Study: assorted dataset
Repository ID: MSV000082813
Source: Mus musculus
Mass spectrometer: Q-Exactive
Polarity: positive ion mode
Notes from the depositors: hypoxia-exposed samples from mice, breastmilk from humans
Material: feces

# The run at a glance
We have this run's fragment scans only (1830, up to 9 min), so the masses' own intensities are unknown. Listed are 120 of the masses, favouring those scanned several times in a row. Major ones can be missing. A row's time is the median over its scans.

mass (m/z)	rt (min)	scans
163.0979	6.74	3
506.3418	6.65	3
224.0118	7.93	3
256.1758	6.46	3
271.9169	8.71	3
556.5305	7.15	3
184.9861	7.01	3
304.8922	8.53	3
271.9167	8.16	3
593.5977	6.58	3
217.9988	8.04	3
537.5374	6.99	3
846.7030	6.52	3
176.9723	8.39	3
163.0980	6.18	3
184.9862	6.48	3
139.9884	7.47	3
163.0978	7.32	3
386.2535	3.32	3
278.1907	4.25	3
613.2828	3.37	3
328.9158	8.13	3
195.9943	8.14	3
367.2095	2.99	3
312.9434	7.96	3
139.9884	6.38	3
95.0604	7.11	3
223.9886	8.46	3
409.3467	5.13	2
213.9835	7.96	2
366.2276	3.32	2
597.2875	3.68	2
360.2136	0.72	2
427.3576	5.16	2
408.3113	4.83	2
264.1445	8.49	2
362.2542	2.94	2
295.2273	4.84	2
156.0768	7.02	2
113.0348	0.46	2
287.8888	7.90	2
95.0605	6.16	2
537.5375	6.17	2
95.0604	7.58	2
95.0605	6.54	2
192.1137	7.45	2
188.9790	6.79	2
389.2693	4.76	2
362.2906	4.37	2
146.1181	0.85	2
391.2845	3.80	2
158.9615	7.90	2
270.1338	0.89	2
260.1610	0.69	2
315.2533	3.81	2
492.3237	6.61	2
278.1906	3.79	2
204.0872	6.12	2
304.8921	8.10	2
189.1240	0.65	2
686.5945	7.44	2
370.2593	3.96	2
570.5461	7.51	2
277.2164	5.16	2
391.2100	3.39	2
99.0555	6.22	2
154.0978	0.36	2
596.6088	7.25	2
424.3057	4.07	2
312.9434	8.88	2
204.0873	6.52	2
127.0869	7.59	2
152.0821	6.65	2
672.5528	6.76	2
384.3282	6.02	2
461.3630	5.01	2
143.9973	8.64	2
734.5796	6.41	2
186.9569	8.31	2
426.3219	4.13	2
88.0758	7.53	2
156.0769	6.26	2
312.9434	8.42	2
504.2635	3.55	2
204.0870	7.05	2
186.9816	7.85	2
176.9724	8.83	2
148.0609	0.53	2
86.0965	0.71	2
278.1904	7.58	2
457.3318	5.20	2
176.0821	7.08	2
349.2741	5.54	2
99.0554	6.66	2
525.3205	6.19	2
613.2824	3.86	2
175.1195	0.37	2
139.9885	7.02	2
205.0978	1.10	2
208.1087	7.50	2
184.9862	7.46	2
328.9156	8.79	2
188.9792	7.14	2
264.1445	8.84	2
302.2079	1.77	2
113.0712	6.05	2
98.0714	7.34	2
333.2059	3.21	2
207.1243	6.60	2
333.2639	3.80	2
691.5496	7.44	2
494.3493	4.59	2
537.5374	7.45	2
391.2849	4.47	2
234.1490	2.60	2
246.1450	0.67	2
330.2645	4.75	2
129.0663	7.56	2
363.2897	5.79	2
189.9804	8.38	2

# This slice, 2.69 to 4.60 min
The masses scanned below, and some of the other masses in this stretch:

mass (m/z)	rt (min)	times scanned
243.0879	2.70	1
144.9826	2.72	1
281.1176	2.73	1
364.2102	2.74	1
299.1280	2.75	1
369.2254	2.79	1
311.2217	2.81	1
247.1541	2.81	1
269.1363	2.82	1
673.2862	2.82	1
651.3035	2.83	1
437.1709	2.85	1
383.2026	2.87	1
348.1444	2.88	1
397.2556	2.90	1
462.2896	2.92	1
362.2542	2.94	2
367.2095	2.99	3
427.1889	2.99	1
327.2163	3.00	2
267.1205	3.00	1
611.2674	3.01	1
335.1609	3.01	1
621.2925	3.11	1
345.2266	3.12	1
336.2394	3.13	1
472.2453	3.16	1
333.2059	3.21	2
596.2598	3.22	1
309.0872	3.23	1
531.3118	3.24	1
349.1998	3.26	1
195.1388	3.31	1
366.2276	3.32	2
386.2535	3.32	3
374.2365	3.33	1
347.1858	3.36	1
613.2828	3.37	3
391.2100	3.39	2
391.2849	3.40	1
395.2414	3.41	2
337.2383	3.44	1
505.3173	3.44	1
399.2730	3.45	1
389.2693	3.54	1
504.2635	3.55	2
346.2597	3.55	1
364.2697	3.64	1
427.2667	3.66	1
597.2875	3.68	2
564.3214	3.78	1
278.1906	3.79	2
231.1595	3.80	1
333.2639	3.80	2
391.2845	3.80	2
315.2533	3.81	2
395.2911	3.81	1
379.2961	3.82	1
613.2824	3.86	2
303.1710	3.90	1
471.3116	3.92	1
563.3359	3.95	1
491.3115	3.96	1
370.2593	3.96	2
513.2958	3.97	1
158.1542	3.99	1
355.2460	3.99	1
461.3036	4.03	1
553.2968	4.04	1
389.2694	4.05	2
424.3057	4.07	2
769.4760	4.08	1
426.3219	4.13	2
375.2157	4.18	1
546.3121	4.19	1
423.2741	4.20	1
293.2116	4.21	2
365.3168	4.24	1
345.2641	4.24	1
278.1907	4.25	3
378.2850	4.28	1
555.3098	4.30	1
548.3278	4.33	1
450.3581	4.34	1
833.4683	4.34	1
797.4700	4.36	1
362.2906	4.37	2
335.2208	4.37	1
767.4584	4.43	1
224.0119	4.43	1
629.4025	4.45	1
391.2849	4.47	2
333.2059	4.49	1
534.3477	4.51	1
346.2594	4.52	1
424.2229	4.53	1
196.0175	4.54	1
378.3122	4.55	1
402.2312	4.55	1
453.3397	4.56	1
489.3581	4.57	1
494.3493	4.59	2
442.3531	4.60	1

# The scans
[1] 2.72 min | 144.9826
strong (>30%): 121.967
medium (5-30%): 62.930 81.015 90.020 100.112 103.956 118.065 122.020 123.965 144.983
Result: Reads as inorganic or metal-containing ion. This scan alone may not settle the call.

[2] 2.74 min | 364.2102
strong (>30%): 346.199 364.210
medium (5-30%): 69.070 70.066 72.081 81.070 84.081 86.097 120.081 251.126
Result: Ion C18H31NNaO5+, likely [M+Na]+ of C18H31NO5; structure open. This scan alone may not settle the call.
Annotated peaks: 69.070 C5H9+ | 70.066 C4H8N+ | 72.081 C4H10N+ | 81.070 C6H9+ | 84.081 C5H10N+ | 86.097 C5H12N+ | 120.081 C8H10N+ | 251.126 C12H20NaO4+ loss of C6H11NO | 346.199 C18H29NNaO4+ loss of H2O | 364.210 C18H31NNaO5+ (precursor)

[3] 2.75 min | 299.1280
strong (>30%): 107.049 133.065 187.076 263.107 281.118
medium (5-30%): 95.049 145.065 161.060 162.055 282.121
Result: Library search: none. No formula scored well. Precursor loses H2O to 281.118, 2 H2O to 263.107. Small ions: 107.049 C7H7O+, 95.049 C6H7O+.

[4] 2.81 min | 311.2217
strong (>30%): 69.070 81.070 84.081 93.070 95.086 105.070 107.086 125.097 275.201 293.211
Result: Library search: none. No formula scored well. Precursor loses H2O to 293.211, 2 H2O to 275.201. Small ions: 125.097 C8H13O+, 107.086 C8H11+, 105.070 C8H9+, 95.086 C7H11+, 93.070 C7H9+, 84.081 C5H10N+, 81.070 C6H9+, 69.070 C5H9+. Commonly read as 84.081 (lysine or pipecolate immonium), though other structures fit.

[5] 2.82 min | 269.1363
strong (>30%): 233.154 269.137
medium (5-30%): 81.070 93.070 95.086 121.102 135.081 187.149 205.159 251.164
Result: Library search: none. No formula scored well. Small ions: 95.086 C7H11+, 93.070 C7H9+, 81.070 C6H9+.

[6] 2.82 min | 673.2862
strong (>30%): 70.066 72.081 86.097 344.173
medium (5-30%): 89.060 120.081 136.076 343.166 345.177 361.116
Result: Best ion formula, uncertain: C34H42N4NaO9+. This scan alone may not settle the call.
Annotated peaks: 70.066 C4H8N+ | 72.081 C4H10N+ | 86.097 C5H12N+ | 120.081 C8H10N+ | 136.076 C8H10NO+ | 343.166 C19H23N2O4+ | 344.173 C20H23N3NaO+

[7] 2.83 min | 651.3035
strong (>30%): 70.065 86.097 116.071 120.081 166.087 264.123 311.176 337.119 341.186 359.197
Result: Ion C34H43N4O9+, likely [M+H]+ of C34H42N4O9; structure open. This scan alone may not settle the call.
Annotated peaks: 70.065 C4H8N+ | 86.097 C5H12N+ | 116.071 C5H10NO2+ | 120.081 C8H10N+ | 166.087 C9H12NO2+ | 264.123 C14H18NO4+ | 311.176 C19H23N2O2+ | 337.119 C19H17N2O4+ | 341.186 C20H25N2O3+ | 359.197 C20H27N2O4+

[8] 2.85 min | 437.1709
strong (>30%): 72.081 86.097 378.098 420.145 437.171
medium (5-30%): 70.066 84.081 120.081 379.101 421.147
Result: Best ion formula, uncertain: C24H25N2O6+.
Annotated peaks: 70.066 C4H8N+ | 72.081 C4H10N+ | 84.081 C5H10N+ | 86.097 C5H12N+ | 120.081 C8H10N+ | 378.098 C21H16NO6+ loss of C3H9N | 420.145 C24H22NO6+ loss of NH3 | 437.171 C24H25N2O6+ (precursor)

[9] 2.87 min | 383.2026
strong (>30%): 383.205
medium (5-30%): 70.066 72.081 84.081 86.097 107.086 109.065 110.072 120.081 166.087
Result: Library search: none. Ranked ion formulas (unconfirmed): C15H31N2O9+ 0.47. Small ions: 120.081 C8H10N+, 110.072 C5H8N3+, 109.065 C7H9O+, 107.086 C8H11+, 86.097 C5H12N+, 84.081 C5H10N+, 72.081 C4H10N+, 70.066 C4H8N+. Commonly read as 120.081 (phenylalanine immonium), 110.072 (histidine immonium), 86.097 (leucine or isoleucine immonium), though other structures fit.

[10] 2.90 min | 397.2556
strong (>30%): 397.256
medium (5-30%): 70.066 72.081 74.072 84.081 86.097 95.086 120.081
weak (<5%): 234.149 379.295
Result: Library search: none. Ranked ion formulas (unconfirmed): C18H33N6O4+ 0.56. If right, neutral C18H32N6O4, [M+H]+. Assuming C18H33N6O4+: fragments: 234.149 C14H20NO2+, 120.081 C8H10N+, 95.086 C7H11+, 86.097 C5H12N+, 84.081 C5H10N+, 72.081 C4H10N+, 70.066 C4H8N+.

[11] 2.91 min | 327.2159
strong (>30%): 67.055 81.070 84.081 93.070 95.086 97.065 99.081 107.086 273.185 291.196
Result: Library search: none. No formula scored well. Precursor loses 2 H2O to 291.196, 3 H2O to 273.185. Small ions: 107.086 C8H11+, 99.081 C6H11O+, 97.065 C6H9O+, 95.086 C7H11+, 93.070 C7H9+, 84.081 C5H10N+, 81.070 C6H9+, 67.055 C5H7+. Commonly read as 84.081 (lysine or pipecolate immonium), though other structures fit.

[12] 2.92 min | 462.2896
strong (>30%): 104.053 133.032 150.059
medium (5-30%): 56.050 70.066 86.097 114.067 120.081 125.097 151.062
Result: Best ion formula, uncertain: C23H44NO6S+. This scan alone may not settle the call.
Annotated peaks: 56.050 C3H6N+ | 70.066 C4H8N+ | 86.097 C5H12N+ | 104.053 C4H10NS+ | 120.081 C8H10N+ | 125.097 C8H13O+ | 133.032 C5H9O2S+ | 150.059 C5H12NO2S+

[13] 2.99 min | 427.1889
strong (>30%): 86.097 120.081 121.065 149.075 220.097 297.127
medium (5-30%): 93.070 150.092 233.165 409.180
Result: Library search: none. Ranked ion formulas (unconfirmed): C20H31N2O6S+ 0.23. Precursor loses H2O to 409.180. Small ions: 150.092 C9H12NO+, 121.065 C8H9O+, 120.081 C8H10N+, 93.070 C7H9+, 86.097 C5H12N+. Commonly read as 120.081 (phenylalanine immonium), 86.097 (leucine or isoleucine immonium), though other structures fit.

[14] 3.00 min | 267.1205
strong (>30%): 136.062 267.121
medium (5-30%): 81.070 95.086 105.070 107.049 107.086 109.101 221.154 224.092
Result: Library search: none. Ranked ion formulas (unconfirmed): C10H15N6O3+ 0.11. Small ions: 136.062 C5H6N5+, 109.101 C8H13+, 107.086 C8H11+, 105.070 C8H9+, 95.086 C7H11+, 81.070 C6H9+. Commonly read as 136.062 (protonated adenine), though other structures fit.

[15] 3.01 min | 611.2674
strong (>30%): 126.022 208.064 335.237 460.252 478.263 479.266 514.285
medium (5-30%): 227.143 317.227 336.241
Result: Ion C26H47N2O10S2+, likely [M+NH4]+ of C26H43NO10S2; structure open. Likely class: Steroids and steroid derivatives.
Annotated peaks: 126.022 C2H8NO3S+ | 208.064 C7H14NO4S+ | 227.143 C16H19O+ | 514.285 C26H44NO7S+ loss of H3NO3S

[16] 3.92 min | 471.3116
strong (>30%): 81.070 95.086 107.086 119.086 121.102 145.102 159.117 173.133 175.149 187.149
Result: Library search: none. No formula scored well. Small ions: 173.133 C13H17+, 159.117 C12H15+, 145.102 C11H13+, 121.102 C9H13+, 119.086 C9H11+, 107.086 C8H11+, 95.086 C7H11+, 81.070 C6H9+.

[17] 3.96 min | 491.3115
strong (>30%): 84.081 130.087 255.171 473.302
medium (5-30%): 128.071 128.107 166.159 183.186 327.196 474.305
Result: Best ion formula, uncertain: C27H43N2O6+.
Annotated peaks: 84.081 C5H10N+ | 128.071 C6H10NO2+ | 128.107 C7H14NO+ | 130.087 C6H12NO2+ | 166.159 C11H20N+ | 183.186 C11H23N2+ | 255.171 C13H23N2O3+ | 327.196 C21H27O3+ loss of C6H16N2O3 | 473.302 C27H41N2O5+ loss of H2O

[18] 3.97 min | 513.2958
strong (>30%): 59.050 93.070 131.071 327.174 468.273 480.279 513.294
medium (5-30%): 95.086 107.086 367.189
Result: Best ion formula, uncertain: C27H42N2NaO6+. This ion alone may not settle the call.
Annotated peaks: 59.050 C3H7O+ | 93.070 C7H9+ | 95.086 C7H11+ | 107.086 C8H11+ | 131.071 C6H11O3+ | 327.174 C24H23O+ | 367.189 C21H28NaO4+ loss of C6H14N2O2 | 468.273 C26H39NNaO5+ loss of CH3NO | 513.294 C27H42N2NaO6+ (precursor)

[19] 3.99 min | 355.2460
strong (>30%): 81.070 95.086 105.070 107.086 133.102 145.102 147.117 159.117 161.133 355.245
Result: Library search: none. Ranked ion formulas (unconfirmed): C18H36NaO5+ 0.11. Small ions: 161.133 C12H17+, 159.117 C12H15+, 147.117 C11H15+, 145.102 C11H13+, 133.102 C10H13+, 107.086 C8H11+, 105.070 C8H9+, 95.086 C7H11+, 81.070 C6H9+.

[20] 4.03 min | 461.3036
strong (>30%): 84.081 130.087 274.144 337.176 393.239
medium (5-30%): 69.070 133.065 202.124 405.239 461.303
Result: Ion C26H41N2O5+, likely [M+H]+ of C26H40N2O5; structure open.
Annotated peaks: 69.070 C5H9+ | 84.081 C5H10N+ | 130.087 C6H12NO2+ | 133.065 C9H9O+ | 202.124 C13H16NO+ | 274.144 C16H20NO3+ loss of C10H21NO2 | 337.176 C17H25N2O5+ loss of C9H16 | 393.239 C21H33N2O5+ loss of C5H8 | 405.239 C22H33N2O5+ loss of C4H8 | 461.303 C26H41N2O5+ (precursor)

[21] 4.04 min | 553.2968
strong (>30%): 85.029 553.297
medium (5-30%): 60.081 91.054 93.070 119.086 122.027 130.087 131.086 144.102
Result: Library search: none. No formula scored well. Small ions: 144.102 C7H14NO2+, 131.086 C10H11+, 130.087 C6H12NO2+, 119.086 C9H11+, 93.070 C7H9+, 91.054 C7H7+, 85.029 C4H5O2+, 60.081 C3H10N+. Commonly read as 85.029 (the acylcarnitine marker), though other structures fit.

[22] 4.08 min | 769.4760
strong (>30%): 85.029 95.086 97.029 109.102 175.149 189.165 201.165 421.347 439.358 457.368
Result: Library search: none. No formula scored well. Small ions: 109.102 C8H13+, 97.029 C5H5O2+, 95.086 C7H11+, 85.029 C4H5O2+.

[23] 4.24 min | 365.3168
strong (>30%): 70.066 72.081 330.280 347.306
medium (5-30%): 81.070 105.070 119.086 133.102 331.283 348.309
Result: Tentatively the lipid FA 18:3;O amide of putrescine (C22H40N2O2, [M+H]+).
Annotated peaks: 70.066 C4H8N+ | 72.081 C4H10N+ | 81.070 C6H9+ | 105.070 C8H9+ | 119.086 C9H11+ | 133.102 C10H13+ | 330.280 C22H36NO+ loss of H2O + NH3 | 347.306 C22H39N2O+ loss of H2O

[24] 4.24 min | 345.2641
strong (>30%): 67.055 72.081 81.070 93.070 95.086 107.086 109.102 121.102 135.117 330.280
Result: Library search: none. No formula scored well. Small ions: 135.117 C10H15+, 121.102 C9H13+, 109.102 C8H13+, 107.086 C8H11+, 95.086 C7H11+, 93.070 C7H9+, 81.070 C6H9+, 72.081 C4H10N+, 67.055 C5H7+.

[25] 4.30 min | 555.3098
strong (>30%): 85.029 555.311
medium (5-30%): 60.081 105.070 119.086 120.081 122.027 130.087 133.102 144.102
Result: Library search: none. Ranked ion formulas (unconfirmed): C28H47N2O7S+ 0.30. Small ions: 144.102 C7H14NO2+, 133.102 C10H13+, 130.087 C6H12NO2+, 120.081 C8H10N+, 119.086 C9H11+, 105.070 C8H9+, 85.029 C4H5O2+, 60.081 C3H10N+. Commonly read as 85.029 (the acylcarnitine marker), though other structures fit.

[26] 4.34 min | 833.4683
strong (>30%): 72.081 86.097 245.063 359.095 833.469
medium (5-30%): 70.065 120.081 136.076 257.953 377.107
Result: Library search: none. No formula scored well. Small ions: 136.076 C8H10NO+, 120.081 C8H10N+, 86.097 C5H12N+, 72.081 C4H10N+, 70.065 C4H8N+. Commonly read as 136.076 (tyrosine immonium), 86.097 (leucine or isoleucine immonium), 70.065 (proline immonium), though other structures fit.

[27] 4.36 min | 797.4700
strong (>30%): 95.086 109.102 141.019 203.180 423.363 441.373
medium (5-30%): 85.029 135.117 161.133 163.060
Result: Tentatively Soyasaponin III, CC1(C)CC(O)C2(C)CCC3(C)C(=CCC4C5(C)CCC(OC6OC(C(=O)O)C(O)C(O)C6OC6OC(CO)C(O)C(O)C6O)C(C)(CO)C5CCC43C)C2C1 or a related isomer (C42H68O14, [M+H]+).
Annotated peaks: 85.029 C4H5O2+ | 95.086 C7H11+ | 109.102 C8H13+ | 135.117 C10H15+ | 141.019 C6H5O4+ | 161.133 C12H17+ | 163.060 C6H11O5+ | 203.180 C15H23+ | 423.363 C30H47O+ | 441.373 C30H49O2+
Chance of each structure for C42H68O14 [M+H]+: Soyasaponin III, CC1(C)CC(O)C2(C)CCC3(C)C(=CCC4C5(C)CCC(OC6OC(C(=O)O)C(O)C(O)C6OC6OC(CO)C(O)C(O)C6O)C(C)(CO)C5CCC43C)C2C1: 29% | none of these: 71%

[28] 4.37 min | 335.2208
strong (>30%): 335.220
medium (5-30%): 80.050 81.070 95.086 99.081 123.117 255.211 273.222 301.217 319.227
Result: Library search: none. No formula scored well. Small ions: 123.117 C9H15+, 99.081 C6H11O+, 95.086 C7H11+, 81.070 C6H9+, 80.050 C5H6N+.

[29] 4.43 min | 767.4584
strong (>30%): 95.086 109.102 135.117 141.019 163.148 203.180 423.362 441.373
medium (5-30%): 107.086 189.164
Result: [M+H]+ of C41H66O13; probably Soyasaponin IV, CC1(C)CC(O)C2(C)CCC3(C)C(=CCC4C5(C)CCC(OC6OC(C(=O)O)C(O)C(O)C6OC6OCC(O)C(O)C6O)C(C)(CO)C5CCC43C)C2C1 or a near isomer. Likely class: Prenol lipids.
Annotated peaks: 95.086 C7H11+ | 107.086 C8H11+ | 109.102 C8H13+ | 135.117 C10H15+ | 141.019 C6H5O4+ | 163.148 C12H19+ | 189.164 C14H21+ | 203.180 C15H23+ | 423.362 C30H47O+ | 441.373 C30H49O2+
Chance of each structure for C41H66O13 [M+H]+: Soyasaponin IV, CC1(C)CC(O)C2(C)CCC3(C)C(=CCC4C5(C)CCC(OC6OC(C(=O)O)C(O)C(O)C6OC6OCC(O)C(O)C6O)C(C)(CO)C5CCC43C)C2C1: 18% | none of these: 82%

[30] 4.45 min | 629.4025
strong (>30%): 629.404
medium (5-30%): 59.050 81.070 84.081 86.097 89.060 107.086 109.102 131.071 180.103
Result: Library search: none. Ranked ion formulas (unconfirmed): C32H57N2O10+ 0.23. Small ions: 131.071 C6H11O3+, 109.102 C8H13+, 107.086 C8H11+, 89.060 C4H9O2+, 86.097 C5H12N+, 84.081 C5H10N+, 81.070 C6H9+, 59.050 C3H7O+. Commonly read as 89.060 (polyethylene glycol unit), 86.097 (leucine or isoleucine immonium), 84.081 (lysine or pipecolate immonium), though other structures fit.

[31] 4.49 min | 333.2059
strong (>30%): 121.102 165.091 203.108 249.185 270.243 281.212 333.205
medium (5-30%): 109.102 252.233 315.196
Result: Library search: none. No formula scored well. Precursor loses H2O to 315.196. Small ions: 165.091 C10H13O2+, 121.102 C9H13+, 109.102 C8H13+.

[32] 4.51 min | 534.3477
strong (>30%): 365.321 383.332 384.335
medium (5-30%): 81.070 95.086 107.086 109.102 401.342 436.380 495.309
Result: Best ion formula, uncertain: C27H52NO7S+. This scan alone may not settle the call.

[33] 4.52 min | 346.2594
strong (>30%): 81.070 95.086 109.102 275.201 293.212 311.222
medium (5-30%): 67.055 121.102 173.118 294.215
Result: Tentatively the lipid FA 18:2;O3 (C18H32O5, [M+NH4]+).
Annotated peaks: 67.055 C5H7+ | 81.070 C6H9+ | 95.086 C7H11+ | 109.102 C8H13+ | 121.102 C9H13+ | 173.118 C9H17O3+ loss of C9H19NO2 | 275.201 C18H27O2+ | 293.212 C18H29O3+ loss of 2 H2O + NH3 | 311.222 C18H31O4+ loss of H2O + NH3

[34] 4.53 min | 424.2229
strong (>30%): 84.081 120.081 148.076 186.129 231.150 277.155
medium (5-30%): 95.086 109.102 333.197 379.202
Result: Ion C24H30N3O4+, likely [M+H]+ of C24H29N3O4; structure open. Likely class: Carboxylic acids and derivatives. This scan alone may not settle the call.
Annotated peaks: 84.081 C5H10N+ | 95.086 C7H11+ | 109.102 C8H13+ | 120.081 C8H10N+ | 148.076 C9H10NO+ | 186.129 C13H16N+ | 231.150 C14H19N2O+ loss of C10H11NO3 | 277.155 C15H21N2O3+ loss of C9H9NO | 333.197 C22H25N2O+ loss of C2H5NO3 | 379.202 C23H27N2O3+ loss of CH3NO

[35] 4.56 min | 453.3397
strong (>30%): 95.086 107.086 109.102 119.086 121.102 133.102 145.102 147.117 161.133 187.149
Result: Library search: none. Ranked ion formulas (unconfirmed): C27H49O3S+ 0.57. Assuming C27H49O3S+: fragments: 187.149 C14H19+, 161.133 C12H17+, 147.117 C11H15+, 145.102 C11H13+, 133.102 C10H13+, 121.102 C9H13+, 119.086 C9H11+, 109.102 C8H13+, 107.086 C8H11+, 95.086 C7H11+.

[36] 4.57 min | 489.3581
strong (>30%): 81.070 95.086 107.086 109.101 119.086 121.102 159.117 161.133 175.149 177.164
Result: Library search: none. No formula scored well. Small ions: 161.133 C12H17+, 159.117 C12H15+, 121.102 C9H13+, 119.086 C9H11+, 109.101 C8H13+, 107.086 C8H11+, 95.086 C7H11+, 81.070 C6H9+.

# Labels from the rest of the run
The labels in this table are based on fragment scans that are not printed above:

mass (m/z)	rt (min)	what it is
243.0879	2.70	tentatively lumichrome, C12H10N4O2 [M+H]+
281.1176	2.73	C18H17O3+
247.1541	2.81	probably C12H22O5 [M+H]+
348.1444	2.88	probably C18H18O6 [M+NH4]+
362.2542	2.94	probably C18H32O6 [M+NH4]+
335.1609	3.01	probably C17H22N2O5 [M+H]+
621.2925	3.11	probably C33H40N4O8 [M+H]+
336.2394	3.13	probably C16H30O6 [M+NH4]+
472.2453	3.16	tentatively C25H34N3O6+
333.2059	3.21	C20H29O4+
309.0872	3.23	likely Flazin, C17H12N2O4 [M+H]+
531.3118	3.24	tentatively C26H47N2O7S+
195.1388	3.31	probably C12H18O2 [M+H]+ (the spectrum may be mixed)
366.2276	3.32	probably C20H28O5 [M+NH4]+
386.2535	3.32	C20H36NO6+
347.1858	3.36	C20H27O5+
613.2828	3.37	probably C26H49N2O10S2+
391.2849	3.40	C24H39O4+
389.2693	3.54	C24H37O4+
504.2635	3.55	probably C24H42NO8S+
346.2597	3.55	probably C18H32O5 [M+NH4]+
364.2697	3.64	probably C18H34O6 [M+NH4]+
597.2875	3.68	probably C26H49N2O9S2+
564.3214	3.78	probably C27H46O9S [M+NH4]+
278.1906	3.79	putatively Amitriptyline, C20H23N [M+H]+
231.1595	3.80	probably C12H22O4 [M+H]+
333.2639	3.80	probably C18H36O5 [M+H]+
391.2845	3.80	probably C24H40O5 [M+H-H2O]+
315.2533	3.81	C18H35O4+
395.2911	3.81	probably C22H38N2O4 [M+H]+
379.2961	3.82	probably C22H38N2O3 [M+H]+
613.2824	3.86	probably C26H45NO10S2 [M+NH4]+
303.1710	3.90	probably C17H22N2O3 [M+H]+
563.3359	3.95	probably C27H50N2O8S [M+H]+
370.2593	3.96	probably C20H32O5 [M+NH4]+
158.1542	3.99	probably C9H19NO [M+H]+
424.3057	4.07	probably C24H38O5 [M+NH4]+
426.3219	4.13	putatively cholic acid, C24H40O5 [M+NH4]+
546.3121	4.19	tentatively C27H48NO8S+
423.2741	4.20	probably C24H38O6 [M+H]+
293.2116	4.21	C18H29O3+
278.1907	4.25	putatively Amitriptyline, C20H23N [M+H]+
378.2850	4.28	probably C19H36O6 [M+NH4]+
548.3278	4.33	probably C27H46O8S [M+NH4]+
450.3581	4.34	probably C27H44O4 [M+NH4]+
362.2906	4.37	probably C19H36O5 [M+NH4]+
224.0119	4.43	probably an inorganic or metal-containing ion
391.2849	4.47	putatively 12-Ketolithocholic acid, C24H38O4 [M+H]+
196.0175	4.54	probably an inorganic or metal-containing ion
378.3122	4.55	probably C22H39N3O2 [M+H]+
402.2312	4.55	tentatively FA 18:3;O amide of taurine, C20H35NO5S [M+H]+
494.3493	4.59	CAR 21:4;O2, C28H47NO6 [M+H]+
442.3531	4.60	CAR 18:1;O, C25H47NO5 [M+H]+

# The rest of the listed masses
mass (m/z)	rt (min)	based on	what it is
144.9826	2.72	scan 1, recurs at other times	probably an inorganic or metal-containing ion (perhaps background, or a peak's tail)
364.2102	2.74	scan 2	probably C18H31NO5 [M+Na]+
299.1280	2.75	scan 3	not assigned
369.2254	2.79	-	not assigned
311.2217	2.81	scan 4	not assigned
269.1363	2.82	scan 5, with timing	probably [M+Na]+ of the molecule that gives 247.1541 (C12H22O5)
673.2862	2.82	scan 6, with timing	probably [M+Na]+ of the molecule that gives 651.3035 (C34H42N4O9)
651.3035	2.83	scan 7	probably C34H42N4O9 [M+H]+
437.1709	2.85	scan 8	tentatively C24H25N2O6+
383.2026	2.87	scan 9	not assigned
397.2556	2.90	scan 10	not assigned
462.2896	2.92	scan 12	tentatively C23H44NO6S+
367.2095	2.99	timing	probably [M+Na]+ of the molecule that gives 362.2542 (C18H32O6)
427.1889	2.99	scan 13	not assigned
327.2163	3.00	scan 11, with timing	probably [M+H-H2O]+ of the molecule that gives 362.2542 (C18H32O6)
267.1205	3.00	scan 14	not assigned
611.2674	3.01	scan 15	probably C26H43NO10S2 [M+NH4]+
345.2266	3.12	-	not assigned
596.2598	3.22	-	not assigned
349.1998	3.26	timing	probably [M+H]+ of the molecule that gives 366.2276 (C20H28O5)
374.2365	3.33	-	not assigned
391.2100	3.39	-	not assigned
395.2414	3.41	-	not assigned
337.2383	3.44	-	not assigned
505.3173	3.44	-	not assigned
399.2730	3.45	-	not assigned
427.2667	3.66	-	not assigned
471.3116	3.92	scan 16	not assigned
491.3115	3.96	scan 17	tentatively C27H43N2O6+
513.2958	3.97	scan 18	tentatively C27H42N2NaO6+
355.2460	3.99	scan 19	not assigned
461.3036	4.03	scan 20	probably C26H40N2O5 [M+H]+
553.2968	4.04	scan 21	not assigned
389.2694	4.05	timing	probably [M+H-H2O]+ of the molecule that gives 424.3057 (C24H38O5)
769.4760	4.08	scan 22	not assigned
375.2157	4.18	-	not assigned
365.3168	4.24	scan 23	tentatively FA 18:3;O amide of putrescine, C22H40N2O2 [M+H]+
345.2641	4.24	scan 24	not assigned
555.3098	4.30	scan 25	not assigned
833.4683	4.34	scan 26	not assigned
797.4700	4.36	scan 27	tentatively Soyasaponin III or an isomer, C42H68O14 [M+H]+
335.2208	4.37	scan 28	not assigned
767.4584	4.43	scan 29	likely Soyasaponin IV or an isomer, C41H66O13 [M+H]+
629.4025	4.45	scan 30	not assigned
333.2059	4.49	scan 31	not assigned
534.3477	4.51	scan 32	tentatively C27H52NO7S+
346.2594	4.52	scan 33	tentatively FA 18:2;O3, C18H32O5 [M+NH4]+
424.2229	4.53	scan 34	probably C24H29N3O4 [M+H]+
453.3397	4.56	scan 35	not assigned
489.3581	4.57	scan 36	not assigned

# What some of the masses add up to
- At 2.81 min, 2 masses probably come from one molecule, C12H22O5: 247.1541 [M+H]+ and 269.1363 [M+Na]+.
- At 2.83 min, 2 masses probably come from one molecule, C34H42N4O9: 651.3035 [M+H]+ and 673.2862 [M+Na]+.
- At 2.94 min, 3 masses probably come from one molecule, C18H32O6: 362.2542 [M+NH4]+, 367.2095 [M+Na]+ and 327.2163 [M+H-H2O]+.
- At 3.32 min, 2 masses probably come from one molecule, C20H28O5: 366.2276 [M+NH4]+ and 349.1998 [M+H]+.
- At 4.07 min, 2 masses probably come from one molecule, C24H38O5: 424.3057 [M+NH4]+ and 389.2694 [M+H-H2O]+.